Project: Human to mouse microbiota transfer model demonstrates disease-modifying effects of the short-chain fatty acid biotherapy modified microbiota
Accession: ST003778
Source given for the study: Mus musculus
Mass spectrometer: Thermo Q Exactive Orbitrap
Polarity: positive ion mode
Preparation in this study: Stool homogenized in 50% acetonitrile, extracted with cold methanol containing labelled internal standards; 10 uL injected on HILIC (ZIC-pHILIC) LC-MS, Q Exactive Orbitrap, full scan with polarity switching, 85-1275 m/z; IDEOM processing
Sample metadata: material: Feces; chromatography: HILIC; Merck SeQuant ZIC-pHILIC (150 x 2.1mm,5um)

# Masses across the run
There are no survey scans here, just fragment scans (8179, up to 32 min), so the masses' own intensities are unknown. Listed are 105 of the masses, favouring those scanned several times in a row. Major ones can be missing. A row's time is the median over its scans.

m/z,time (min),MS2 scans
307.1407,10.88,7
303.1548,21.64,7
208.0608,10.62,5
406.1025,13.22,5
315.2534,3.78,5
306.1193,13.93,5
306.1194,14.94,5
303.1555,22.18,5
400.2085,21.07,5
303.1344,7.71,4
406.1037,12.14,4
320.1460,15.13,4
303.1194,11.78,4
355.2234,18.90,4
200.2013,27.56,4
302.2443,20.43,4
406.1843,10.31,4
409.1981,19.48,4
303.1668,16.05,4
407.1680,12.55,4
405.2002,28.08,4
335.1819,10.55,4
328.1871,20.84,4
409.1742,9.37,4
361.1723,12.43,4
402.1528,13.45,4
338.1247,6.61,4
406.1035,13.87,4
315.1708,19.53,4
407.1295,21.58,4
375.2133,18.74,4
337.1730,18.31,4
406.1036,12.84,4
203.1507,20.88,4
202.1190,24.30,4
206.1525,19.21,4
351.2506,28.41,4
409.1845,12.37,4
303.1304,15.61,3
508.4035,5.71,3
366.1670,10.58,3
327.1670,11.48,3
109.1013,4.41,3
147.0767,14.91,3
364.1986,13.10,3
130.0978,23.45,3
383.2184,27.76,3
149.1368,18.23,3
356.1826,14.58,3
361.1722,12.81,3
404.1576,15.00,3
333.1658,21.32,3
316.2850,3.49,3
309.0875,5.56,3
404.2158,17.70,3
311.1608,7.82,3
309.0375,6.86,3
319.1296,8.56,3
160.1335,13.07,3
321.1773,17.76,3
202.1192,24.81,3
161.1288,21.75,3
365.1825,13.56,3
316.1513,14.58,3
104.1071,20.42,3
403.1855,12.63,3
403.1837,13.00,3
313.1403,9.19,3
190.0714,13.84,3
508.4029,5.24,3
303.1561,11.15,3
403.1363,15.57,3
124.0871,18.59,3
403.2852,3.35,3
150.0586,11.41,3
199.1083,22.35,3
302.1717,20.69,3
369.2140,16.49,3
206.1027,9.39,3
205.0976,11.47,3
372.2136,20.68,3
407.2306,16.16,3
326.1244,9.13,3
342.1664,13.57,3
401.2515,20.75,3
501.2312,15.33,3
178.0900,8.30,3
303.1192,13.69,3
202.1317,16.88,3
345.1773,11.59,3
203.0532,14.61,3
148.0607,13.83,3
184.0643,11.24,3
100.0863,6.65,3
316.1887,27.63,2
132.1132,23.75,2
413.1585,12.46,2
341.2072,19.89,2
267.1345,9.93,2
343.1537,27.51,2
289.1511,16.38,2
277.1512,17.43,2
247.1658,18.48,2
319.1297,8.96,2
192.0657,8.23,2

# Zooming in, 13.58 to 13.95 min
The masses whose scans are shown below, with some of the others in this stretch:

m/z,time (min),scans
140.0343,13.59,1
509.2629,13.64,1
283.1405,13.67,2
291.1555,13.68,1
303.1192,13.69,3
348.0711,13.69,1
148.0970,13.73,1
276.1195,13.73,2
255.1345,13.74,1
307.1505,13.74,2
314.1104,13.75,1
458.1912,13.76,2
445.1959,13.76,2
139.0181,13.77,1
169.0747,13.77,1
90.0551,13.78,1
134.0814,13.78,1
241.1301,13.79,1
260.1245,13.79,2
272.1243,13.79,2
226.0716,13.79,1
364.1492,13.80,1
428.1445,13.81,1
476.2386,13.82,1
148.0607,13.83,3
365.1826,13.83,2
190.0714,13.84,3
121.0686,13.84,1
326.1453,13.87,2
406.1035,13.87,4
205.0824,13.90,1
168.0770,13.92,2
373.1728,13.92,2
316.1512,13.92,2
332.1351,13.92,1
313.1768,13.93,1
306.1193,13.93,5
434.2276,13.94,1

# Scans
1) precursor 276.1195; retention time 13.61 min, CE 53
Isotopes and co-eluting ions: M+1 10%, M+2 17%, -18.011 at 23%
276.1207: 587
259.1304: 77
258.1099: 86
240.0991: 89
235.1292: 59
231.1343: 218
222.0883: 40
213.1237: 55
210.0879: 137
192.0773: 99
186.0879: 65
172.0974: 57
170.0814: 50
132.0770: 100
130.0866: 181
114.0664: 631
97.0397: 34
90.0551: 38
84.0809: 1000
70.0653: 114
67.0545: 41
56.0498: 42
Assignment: Tentative composition C10H18N3O6+.
Annotated peaks: 276.1207: precursor; 258.1099: C10H16N3O5+ loss of H2O; 240.0991: C10H14N3O4+ loss of 2 H2O; 210.0879: C9H12N3O3+; 192.0773: C9H10N3O2+; 186.0879: C7H12N3O3+ loss of C3H6O3; 172.0974: C8H14NO3+; 170.0814: C8H12NO3+; 132.0770: C4H10N3O2+; 130.0866: C6H12NO2+; 114.0664: C4H8N3O+; 84.0809: C5H10N+; 70.0653: C4H8N+; 67.0545: C5H7+; 56.0498: C3H6N+

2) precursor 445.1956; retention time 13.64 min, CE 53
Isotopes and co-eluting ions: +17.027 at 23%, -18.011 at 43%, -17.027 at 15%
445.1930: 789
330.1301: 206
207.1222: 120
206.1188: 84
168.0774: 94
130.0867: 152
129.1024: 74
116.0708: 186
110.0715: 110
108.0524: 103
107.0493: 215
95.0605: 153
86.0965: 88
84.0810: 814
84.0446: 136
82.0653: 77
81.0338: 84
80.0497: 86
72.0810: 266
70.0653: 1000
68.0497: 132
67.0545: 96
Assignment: Low-mass fragments fit 168.0774 C7H10N3O2+, 130.0867 C6H12NO2+, 129.1024 C6H13N2O+, 116.0708 C5H10NO2+, 110.0715 C5H8N3+, 107.0493 C7H7O+, 95.0605 C5H7N2+, 86.0965 C5H12N+, 84.0810 C5H10N+, 84.0446 C4H6NO+, 82.0653 C5H8N+, 81.0338 C5H5O+, 80.0497 C5H6N+, 72.0810 C4H10N+, 70.0653 C4H8N+, 68.0497 C4H6N+, 67.0545 C5H7+. Possible markers: 84.0810 (lysine or pipecolate immonium), 70.0653 (proline immonium). Formula: undetermined. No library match.

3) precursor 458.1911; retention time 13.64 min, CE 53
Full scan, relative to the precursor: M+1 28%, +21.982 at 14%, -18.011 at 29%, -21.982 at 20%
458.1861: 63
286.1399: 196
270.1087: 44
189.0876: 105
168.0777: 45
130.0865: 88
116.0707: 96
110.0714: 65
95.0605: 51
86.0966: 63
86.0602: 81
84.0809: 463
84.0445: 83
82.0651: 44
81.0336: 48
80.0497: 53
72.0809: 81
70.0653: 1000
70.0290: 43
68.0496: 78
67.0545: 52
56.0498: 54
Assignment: Low-mass fragments fit 130.0865 C6H12NO2+, 116.0707 C5H10NO2+, 110.0714 C5H8N3+, 95.0605 C5H7N2+, 86.0966 C5H12N+, 86.0602 C4H8NO+, 84.0809 C5H10N+, 84.0445 C4H6NO+, 80.0497 C5H6N+, 72.0809 C4H10N+, 70.0653 C4H8N+, 68.0496 C4H6N+, 67.0545 C5H7+, 56.0498 C3H6N+. Possible markers: 84.0809 (lysine or pipecolate immonium), 70.0653 (proline immonium). Formula: undetermined. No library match.

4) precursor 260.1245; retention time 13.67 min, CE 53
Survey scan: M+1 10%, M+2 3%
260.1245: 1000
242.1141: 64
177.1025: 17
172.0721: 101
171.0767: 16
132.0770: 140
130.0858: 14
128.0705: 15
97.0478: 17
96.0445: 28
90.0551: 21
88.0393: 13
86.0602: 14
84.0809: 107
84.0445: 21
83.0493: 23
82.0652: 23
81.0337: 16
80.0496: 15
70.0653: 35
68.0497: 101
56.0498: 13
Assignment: Ion formula C10H18N3O5+; adduct and structure open.
Annotated peaks: 260.1245: precursor; 242.1141: C10H16N3O4+ loss of H2O; 172.0721: C6H10N3O3+ loss of C4H8O2; 171.0767: C7H11N2O3+ loss of C3H7NO2; 132.0770: C4H10N3O2+; 130.0858: C6H12NO2+; 128.0705: C6H10NO2+; 96.0445: C5H6NO+; 90.0551: C3H8NO2+; 88.0393: C3H6NO2+; 86.0602: C4H8NO+; 84.0809: C5H10N+; 84.0445: C4H6NO+; 83.0493: C5H7O+; 82.0652: C5H8N+; 81.0337: C5H5O+; 80.0496: C5H6N+; 70.0653: C4H8N+; 68.0497: C4H6N+; 56.0498: C3H6N+

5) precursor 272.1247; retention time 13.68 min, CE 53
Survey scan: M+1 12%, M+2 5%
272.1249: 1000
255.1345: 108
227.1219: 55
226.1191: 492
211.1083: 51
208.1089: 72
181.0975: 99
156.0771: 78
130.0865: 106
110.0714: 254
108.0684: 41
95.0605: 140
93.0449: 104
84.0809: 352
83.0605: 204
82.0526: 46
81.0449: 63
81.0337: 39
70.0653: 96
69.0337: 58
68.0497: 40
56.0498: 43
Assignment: Likely formula C11H17N3O5 ([M+H]+, ion C11H18N3O5+). Likely class: Carboxylic acids and derivatives.
Annotated peaks: 272.1249: precursor; 226.1191: C10H16N3O3+ loss of CH2O2; 211.1083: C10H15N2O3+ loss of CH3NO2; 208.1089: C10H14N3O2+ loss of CH2O2 + H2O; 181.0975: C9H13N2O2+ loss of C2H5NO3; 156.0771: C6H10N3O2+; 130.0865: C6H12NO2+; 110.0714: C5H8N3+; 95.0605: C5H7N2+; 93.0449: C5H5N2+; 84.0809: C5H10N+; 83.0605: C4H7N2+; 81.0449: C4H5N2+; 81.0337: C5H5O+; 70.0653: C4H8N+; 69.0337: C4H5O+; 68.0497: C4H6N+; 56.0498: C3H6N+

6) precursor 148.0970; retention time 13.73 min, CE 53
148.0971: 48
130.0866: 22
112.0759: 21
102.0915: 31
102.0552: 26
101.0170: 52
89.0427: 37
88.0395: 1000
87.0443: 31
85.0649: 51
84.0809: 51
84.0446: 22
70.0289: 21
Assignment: Ion formula C6H14NO3+; adduct and structure open. Likely class: Carboxylic acids and derivatives.
Annotated peaks: 148.0971: precursor; 88.0395: C3H6NO2+ loss of C3H8O; 85.0649: C5H9O+ loss of CH5NO2; 84.0809: C5H10N+ loss of CH2O2 + H2O

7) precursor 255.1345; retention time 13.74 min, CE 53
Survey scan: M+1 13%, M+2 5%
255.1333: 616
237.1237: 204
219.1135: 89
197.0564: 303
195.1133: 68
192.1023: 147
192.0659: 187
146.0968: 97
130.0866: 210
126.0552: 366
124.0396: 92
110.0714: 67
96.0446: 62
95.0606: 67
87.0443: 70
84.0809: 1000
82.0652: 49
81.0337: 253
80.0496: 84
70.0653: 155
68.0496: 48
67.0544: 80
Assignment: Ion formula C12H19N2O4+; adduct and structure open. Likely class: Carboxylic acids and derivatives.
Annotated peaks: 255.1333: precursor; 237.1237: C12H17N2O3+ loss of H2O; 219.1135: C12H15N2O2+ loss of 2 H2O; 197.0564: C8H9N2O4+ loss of C4H10; 195.1133: C10H15N2O2+ loss of C2H4O2; 192.1023: C11H14NO2+ loss of CH5NO2; 192.0659: C10H10NO3+; 146.0968: C10H12N+; 130.0866: C6H12NO2+; 126.0552: C6H8NO2+; 124.0396: C6H6NO2+; 96.0446: C5H6NO+; 95.0606: C5H7N2+; 87.0443: C4H7O2+; 84.0809: C5H10N+; 82.0652: C5H8N+; 81.0337: C5H5O+; 80.0496: C5H6N+; 70.0653: C4H8N+; 68.0496: C4H6N+; 67.0544: C5H7+

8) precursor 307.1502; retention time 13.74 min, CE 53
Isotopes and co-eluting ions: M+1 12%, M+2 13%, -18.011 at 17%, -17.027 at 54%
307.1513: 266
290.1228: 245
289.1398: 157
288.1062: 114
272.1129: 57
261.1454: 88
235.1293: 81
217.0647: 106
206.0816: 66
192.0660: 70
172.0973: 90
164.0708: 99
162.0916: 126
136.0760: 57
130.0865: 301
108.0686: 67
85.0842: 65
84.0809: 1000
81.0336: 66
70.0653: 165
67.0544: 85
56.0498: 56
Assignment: Likely formula C12H22N2O7 ([M+H]+, ion C12H23N2O7+).
Annotated peaks: 307.1513: precursor; 289.1398: C12H21N2O6+ loss of H2O; 272.1129: C12H18NO6+ loss of H2O + NH3; 261.1454: C11H21N2O5+ loss of CH2O2; 235.1293: C9H19N2O5+ loss of C3H4O2; 206.0816: C11H12NO3+; 192.0660: C10H10NO3+; 172.0973: C8H14NO3+; 164.0708: C9H10NO2+; 162.0916: C10H12NO+; 136.0760: C8H10NO+; 130.0865: C6H12NO2+; 84.0809: C5H10N+; 81.0336: C5H5O+; 70.0653: C4H8N+; 67.0544: C5H7+; 56.0498: C3H6N+

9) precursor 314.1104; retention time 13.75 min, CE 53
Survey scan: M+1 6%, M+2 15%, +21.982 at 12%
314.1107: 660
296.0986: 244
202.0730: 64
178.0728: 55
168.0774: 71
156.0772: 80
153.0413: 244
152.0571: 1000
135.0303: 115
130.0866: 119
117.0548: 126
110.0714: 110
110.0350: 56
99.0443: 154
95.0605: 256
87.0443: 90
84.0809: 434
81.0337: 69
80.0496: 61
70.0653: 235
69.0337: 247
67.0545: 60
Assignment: Precursor loses H2O to 296.0986, C6H10O5 to 152.0571. Low-mass fragments fit 168.0774 C7H10N3O2+, 156.0772 C6H10N3O2+, 135.0303 C5H3N4O+, 130.0866 C6H12NO2+, 117.0548 C5H9O3+, 110.0714 C5H8N3+, 110.0350 C4H4N3O+, 99.0443 C5H7O2+, 95.0605 C5H7N2+, 87.0443 C4H7O2+, 84.0809 C5H10N+, 81.0337 C5H5O+, 80.0496 C5H6N+, 70.0653 C4H8N+, 69.0337 C4H5O+, 67.0545 C5H7+. Possible markers: 84.0809 (lysine or pipecolate immonium), 70.0653 (proline immonium). Formula: undetermined. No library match.

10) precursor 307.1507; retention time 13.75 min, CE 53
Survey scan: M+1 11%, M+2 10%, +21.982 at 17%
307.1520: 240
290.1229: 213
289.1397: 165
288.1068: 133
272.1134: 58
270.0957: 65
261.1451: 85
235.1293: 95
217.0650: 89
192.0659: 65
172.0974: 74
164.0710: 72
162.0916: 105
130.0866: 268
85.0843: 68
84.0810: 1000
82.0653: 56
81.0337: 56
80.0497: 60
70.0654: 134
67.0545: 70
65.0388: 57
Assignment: Likely formula C12H22N2O7 ([M+H]+, ion C12H23N2O7+).
Annotated peaks: 307.1520: precursor; 289.1397: C12H21N2O6+ loss of H2O; 272.1134: C12H18NO6+ loss of H2O + NH3; 261.1451: C11H21N2O5+ loss of CH2O2; 235.1293: C9H19N2O5+ loss of C3H4O2; 192.0659: C10H10NO3+; 172.0974: C8H14NO3+; 164.0710: C9H10NO2+; 162.0916: C10H12NO+; 130.0866: C6H12NO2+; 84.0810: C5H10N+; 82.0653: C5H8N+; 81.0337: C5H5O+; 80.0497: C5H6N+; 70.0654: C4H8N+; 67.0545: C5H7+; 65.0388: C5H5+

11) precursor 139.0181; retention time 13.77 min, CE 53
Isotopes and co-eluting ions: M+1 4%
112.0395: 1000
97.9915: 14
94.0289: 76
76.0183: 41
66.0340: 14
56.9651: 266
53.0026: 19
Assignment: Formula: undetermined. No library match.

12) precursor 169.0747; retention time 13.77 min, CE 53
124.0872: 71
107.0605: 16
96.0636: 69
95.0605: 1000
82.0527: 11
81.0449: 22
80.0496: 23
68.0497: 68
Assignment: Low-mass fragments fit 95.0605 C5H7N2+, 68.0497 C4H6N+. Formula: undetermined. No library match. The spectrum may be mixed.

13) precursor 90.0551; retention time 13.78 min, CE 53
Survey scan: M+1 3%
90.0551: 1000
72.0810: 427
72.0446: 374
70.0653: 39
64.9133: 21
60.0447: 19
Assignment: Likely formula C3H7NO2 ([M+H]+, ion C3H8NO2+).

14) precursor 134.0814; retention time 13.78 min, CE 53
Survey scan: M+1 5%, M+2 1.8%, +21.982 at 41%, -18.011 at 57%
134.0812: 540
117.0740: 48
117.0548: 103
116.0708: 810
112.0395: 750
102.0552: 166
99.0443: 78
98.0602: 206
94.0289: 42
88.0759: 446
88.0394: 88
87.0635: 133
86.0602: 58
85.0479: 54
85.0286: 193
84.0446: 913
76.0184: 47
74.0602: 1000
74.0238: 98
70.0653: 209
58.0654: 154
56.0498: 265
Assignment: Likely formula C5H11NO3 ([M+H]+, ion C5H12NO3+).
Annotated peaks: 134.0812: precursor; 117.0548: C5H9O3+ loss of NH3; 116.0708: C5H10NO2+ loss of H2O; 102.0552: C4H8NO2+ loss of CH4O; 99.0443: C5H7O2+ loss of H2O + NH3; 98.0602: C5H8NO+ loss of 2 H2O; 88.0759: C4H10NO+ loss of CH2O2; 88.0394: C3H6NO2+ loss of C2H6O; 86.0602: C4H8NO+ loss of CH4O2; 85.0286: C4H5O2+; 84.0446: C4H6NO+; 74.0602: C3H8NO+ loss of C2H4O2; 74.0238: C2H4NO2+ loss of C3H8O; 70.0653: C4H8N+ loss of CH2O2 + H2O; 58.0654: C3H8N+ loss of C2H4O3; 56.0498: C3H6N+ loss of C2H6O3
Ranked candidates for C5H11NO3 [M+H]+: CCC(O)C(N)C(=O)O, p=7%; methyl (2S,3S)-2-amino-3-hydroxybutanoate, COC(=O)C(N)C(C)O, p=5%; 3-amino-2,4-dihydroxypentanal, CC(O)C(N)C(O)C=O, p=5%; something else, p=83%

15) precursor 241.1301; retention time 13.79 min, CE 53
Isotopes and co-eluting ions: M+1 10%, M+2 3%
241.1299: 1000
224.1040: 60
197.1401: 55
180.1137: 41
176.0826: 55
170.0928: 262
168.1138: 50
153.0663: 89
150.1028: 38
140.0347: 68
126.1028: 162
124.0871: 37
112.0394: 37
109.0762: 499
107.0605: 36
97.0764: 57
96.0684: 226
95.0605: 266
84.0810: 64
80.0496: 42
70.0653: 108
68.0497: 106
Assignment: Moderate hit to Anserine, Cn1cncc1CC(N=C(O)CCN)C(=O)O; C10H16N4O3 as [M+H]+. The formula is firmer than the structure. (Organic acids and derivatives > Peptidomimetics).
Annotated peaks: 241.1299: precursor; 224.1040: C10H14N3O3+ loss of NH3; 197.1401: C9H17N4O+ loss of CO2; 180.1137: C9H14N3O+ loss of CH3NO2; 170.0928: C7H12N3O2+ loss of C3H5NO; 168.1138: C8H14N3O+ loss of C2H3NO2; 153.0663: C7H9N2O2+ loss of C3H8N2O; 150.1028: C8H12N3+ loss of C2H5NO3; 126.1028: C6H12N3+; 124.0871: C6H10N3+; 112.0394: C5H6NO2+; 109.0762: C6H9N2+; 107.0605: C6H7N2+; 97.0764: C5H9N2+; 95.0605: C5H7N2+; 68.0497: C4H6N+

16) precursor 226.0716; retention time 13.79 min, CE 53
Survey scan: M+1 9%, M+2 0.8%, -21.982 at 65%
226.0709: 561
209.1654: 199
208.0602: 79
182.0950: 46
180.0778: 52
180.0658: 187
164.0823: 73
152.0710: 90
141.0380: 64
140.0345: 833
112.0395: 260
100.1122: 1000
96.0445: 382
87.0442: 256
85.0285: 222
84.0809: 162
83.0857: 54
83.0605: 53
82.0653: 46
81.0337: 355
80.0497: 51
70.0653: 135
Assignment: Tentative composition C10H12NO5+.
Annotated peaks: 226.0709: precursor; 208.0602: C10H10NO4+ loss of H2O; 180.0658: C9H10NO3+ loss of CH2O2; 152.0710: C8H10NO2+ loss of C2H2O3; 140.0345: C6H6NO3+ loss of C4H6O2; 112.0395: C5H6NO2+; 96.0445: C5H6NO+; 87.0442: C4H7O2+; 85.0285: C4H5O2+; 82.0653: C5H8N+; 81.0337: C5H5O+; 80.0497: C5H6N+; 70.0653: C4H8N+

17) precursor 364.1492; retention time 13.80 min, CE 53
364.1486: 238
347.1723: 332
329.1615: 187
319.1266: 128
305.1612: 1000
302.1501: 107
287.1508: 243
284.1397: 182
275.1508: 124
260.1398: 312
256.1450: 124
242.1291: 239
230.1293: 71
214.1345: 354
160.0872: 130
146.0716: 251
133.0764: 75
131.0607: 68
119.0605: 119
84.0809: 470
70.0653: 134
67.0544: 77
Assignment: Tentative composition C15H23N3NaO6+. Another ion of the same compound would help confirm this. The spectrum may be mixed.

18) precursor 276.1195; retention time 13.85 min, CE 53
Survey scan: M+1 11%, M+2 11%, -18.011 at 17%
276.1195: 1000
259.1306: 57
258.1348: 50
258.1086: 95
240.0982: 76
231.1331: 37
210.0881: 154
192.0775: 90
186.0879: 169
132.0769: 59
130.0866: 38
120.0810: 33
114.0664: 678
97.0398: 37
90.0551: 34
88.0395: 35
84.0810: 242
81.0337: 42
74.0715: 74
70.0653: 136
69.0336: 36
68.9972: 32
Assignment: Tentative composition C10H18N3O6+.
Annotated peaks: 276.1195: precursor; 258.1086: C10H16N3O5+ loss of H2O; 240.0982: C10H14N3O4+ loss of 2 H2O; 210.0881: C9H12N3O3+; 192.0775: C9H10N3O2+; 186.0879: C7H12N3O3+ loss of C3H6O3; 132.0769: C4H10N3O2+; 130.0866: C6H12NO2+; 120.0810: C8H10N+; 114.0664: C4H8N3O+; 97.0398: C4H5N2O+; 90.0551: C3H8NO2+; 88.0395: C3H6NO2+; 84.0810: C5H10N+; 81.0337: C5H5O+; 70.0653: C4H8N+; 69.0336: C4H5O+; 68.9972: C3HO2+

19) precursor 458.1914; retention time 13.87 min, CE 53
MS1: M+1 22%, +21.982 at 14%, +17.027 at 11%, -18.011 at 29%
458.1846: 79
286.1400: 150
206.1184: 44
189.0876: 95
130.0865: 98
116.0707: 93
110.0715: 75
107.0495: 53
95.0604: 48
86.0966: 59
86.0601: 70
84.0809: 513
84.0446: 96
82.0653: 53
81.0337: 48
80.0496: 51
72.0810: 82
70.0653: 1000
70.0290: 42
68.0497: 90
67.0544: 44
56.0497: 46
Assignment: Low-mass fragments fit 130.0865 C6H12NO2+, 116.0707 C5H10NO2+, 110.0715 C5H8N3+, 107.0495 C7H7O+, 86.0966 C5H12N+, 86.0601 C4H8NO+, 84.0809 C5H10N+, 84.0446 C4H6NO+, 82.0653 C5H8N+, 80.0496 C5H6N+, 72.0810 C4H10N+, 70.0653 C4H8N+, 68.0497 C4H6N+. Possible markers: 84.0809 (lysine or pipecolate immonium), 70.0653 (proline immonium). Formula: undetermined. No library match.

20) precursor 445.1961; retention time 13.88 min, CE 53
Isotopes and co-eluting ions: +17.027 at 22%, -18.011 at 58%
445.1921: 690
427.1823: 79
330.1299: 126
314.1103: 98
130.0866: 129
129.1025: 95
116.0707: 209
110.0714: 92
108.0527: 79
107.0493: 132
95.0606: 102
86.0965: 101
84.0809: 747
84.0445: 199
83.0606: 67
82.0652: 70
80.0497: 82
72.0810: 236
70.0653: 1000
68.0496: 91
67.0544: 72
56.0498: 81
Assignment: Low-mass fragments fit 130.0866 C6H12NO2+, 129.1025 C6H13N2O+, 116.0707 C5H10NO2+, 110.0714 C5H8N3+, 107.0493 C7H7O+, 95.0606 C5H7N2+, 86.0965 C5H12N+, 84.0809 C5H10N+, 84.0445 C4H6NO+, 83.0606 C4H7N2+, 82.0652 C5H8N+, 80.0497 C5H6N+, 72.0810 C4H10N+, 70.0653 C4H8N+, 68.0496 C4H6N+, 67.0544 C5H7+, 56.0498 C3H6N+. Possible markers: 84.0809 (lysine or pipecolate immonium), 84.0445 (glutamate or glutamine fragment), 70.0653 (proline immonium). Ranked ion formulas (unconfirmed): C23H29N2O7+ 0.13. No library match.

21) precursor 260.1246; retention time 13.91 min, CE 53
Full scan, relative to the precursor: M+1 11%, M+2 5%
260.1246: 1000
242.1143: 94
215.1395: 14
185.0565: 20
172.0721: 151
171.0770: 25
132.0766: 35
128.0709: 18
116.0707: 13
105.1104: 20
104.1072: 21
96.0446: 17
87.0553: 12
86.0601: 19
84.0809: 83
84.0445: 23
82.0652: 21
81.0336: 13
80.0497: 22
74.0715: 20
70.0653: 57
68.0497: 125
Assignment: Ion formula C10H18N3O5+; adduct and structure open.
Annotated peaks: 260.1246: precursor; 242.1143: C10H16N3O4+ loss of H2O; 185.0565: C7H9N2O4+ loss of C3H9NO; 172.0721: C6H10N3O3+ loss of C4H8O2; 171.0770: C7H11N2O3+ loss of C3H7NO2; 132.0766: C4H10N3O2+; 128.0709: C6H10NO2+; 116.0707: C5H10NO2+; 104.1072: C5H14NO+; 96.0446: C5H6NO+; 87.0553: C3H7N2O+; 86.0601: C4H8NO+; 84.0809: C5H10N+; 84.0445: C4H6NO+; 82.0652: C5H8N+; 81.0336: C5H5O+; 80.0497: C5H6N+; 70.0653: C4H8N+; 68.0497: C4H6N+

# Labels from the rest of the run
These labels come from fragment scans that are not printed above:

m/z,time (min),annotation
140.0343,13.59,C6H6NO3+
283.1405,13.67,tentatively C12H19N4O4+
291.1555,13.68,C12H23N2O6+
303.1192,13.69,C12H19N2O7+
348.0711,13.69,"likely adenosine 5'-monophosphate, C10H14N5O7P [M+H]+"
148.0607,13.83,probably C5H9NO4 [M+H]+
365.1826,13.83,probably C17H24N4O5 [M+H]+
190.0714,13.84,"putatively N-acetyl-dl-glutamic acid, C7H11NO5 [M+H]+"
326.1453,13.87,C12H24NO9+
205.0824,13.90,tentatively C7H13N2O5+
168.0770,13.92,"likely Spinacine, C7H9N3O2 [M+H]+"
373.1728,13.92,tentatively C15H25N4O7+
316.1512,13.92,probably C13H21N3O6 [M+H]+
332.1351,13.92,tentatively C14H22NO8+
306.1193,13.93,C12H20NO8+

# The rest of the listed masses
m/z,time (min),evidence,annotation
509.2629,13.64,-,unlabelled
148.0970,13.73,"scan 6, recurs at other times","C6H14NO3+ (perhaps background, or a peak's tail)"
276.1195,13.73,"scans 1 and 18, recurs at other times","tentatively C10H18N3O6+ (perhaps background, or a peak's tail)"
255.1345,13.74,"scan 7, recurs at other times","C12H19N2O4+ (perhaps background, or a peak's tail)"
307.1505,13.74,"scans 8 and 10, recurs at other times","probably C12H22N2O7 [M+H]+ (perhaps background, or a peak's tail)"
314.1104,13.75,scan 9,unlabelled
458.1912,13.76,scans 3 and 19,unlabelled
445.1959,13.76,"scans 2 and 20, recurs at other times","unlabelled (perhaps background, or a peak's tail)"
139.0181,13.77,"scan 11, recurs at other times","unlabelled (perhaps background, or a peak's tail)"
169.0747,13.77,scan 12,unlabelled
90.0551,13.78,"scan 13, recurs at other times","probably C3H7NO2 [M+H]+ (perhaps background, or a peak's tail)"
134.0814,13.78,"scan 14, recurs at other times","probably C5H11NO3 [M+H]+ (perhaps background, or a peak's tail)"
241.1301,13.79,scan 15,"tentatively Anserine or an isomer, C10H16N4O3 [M+H]+"
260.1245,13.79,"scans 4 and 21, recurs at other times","C10H18N3O5+ (perhaps background, or a peak's tail)"
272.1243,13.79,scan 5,probably C11H17N3O5 [M+H]+
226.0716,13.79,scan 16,tentatively C10H12NO5+
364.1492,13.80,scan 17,tentatively C15H23N3NaO6+ (the spectrum may be mixed)
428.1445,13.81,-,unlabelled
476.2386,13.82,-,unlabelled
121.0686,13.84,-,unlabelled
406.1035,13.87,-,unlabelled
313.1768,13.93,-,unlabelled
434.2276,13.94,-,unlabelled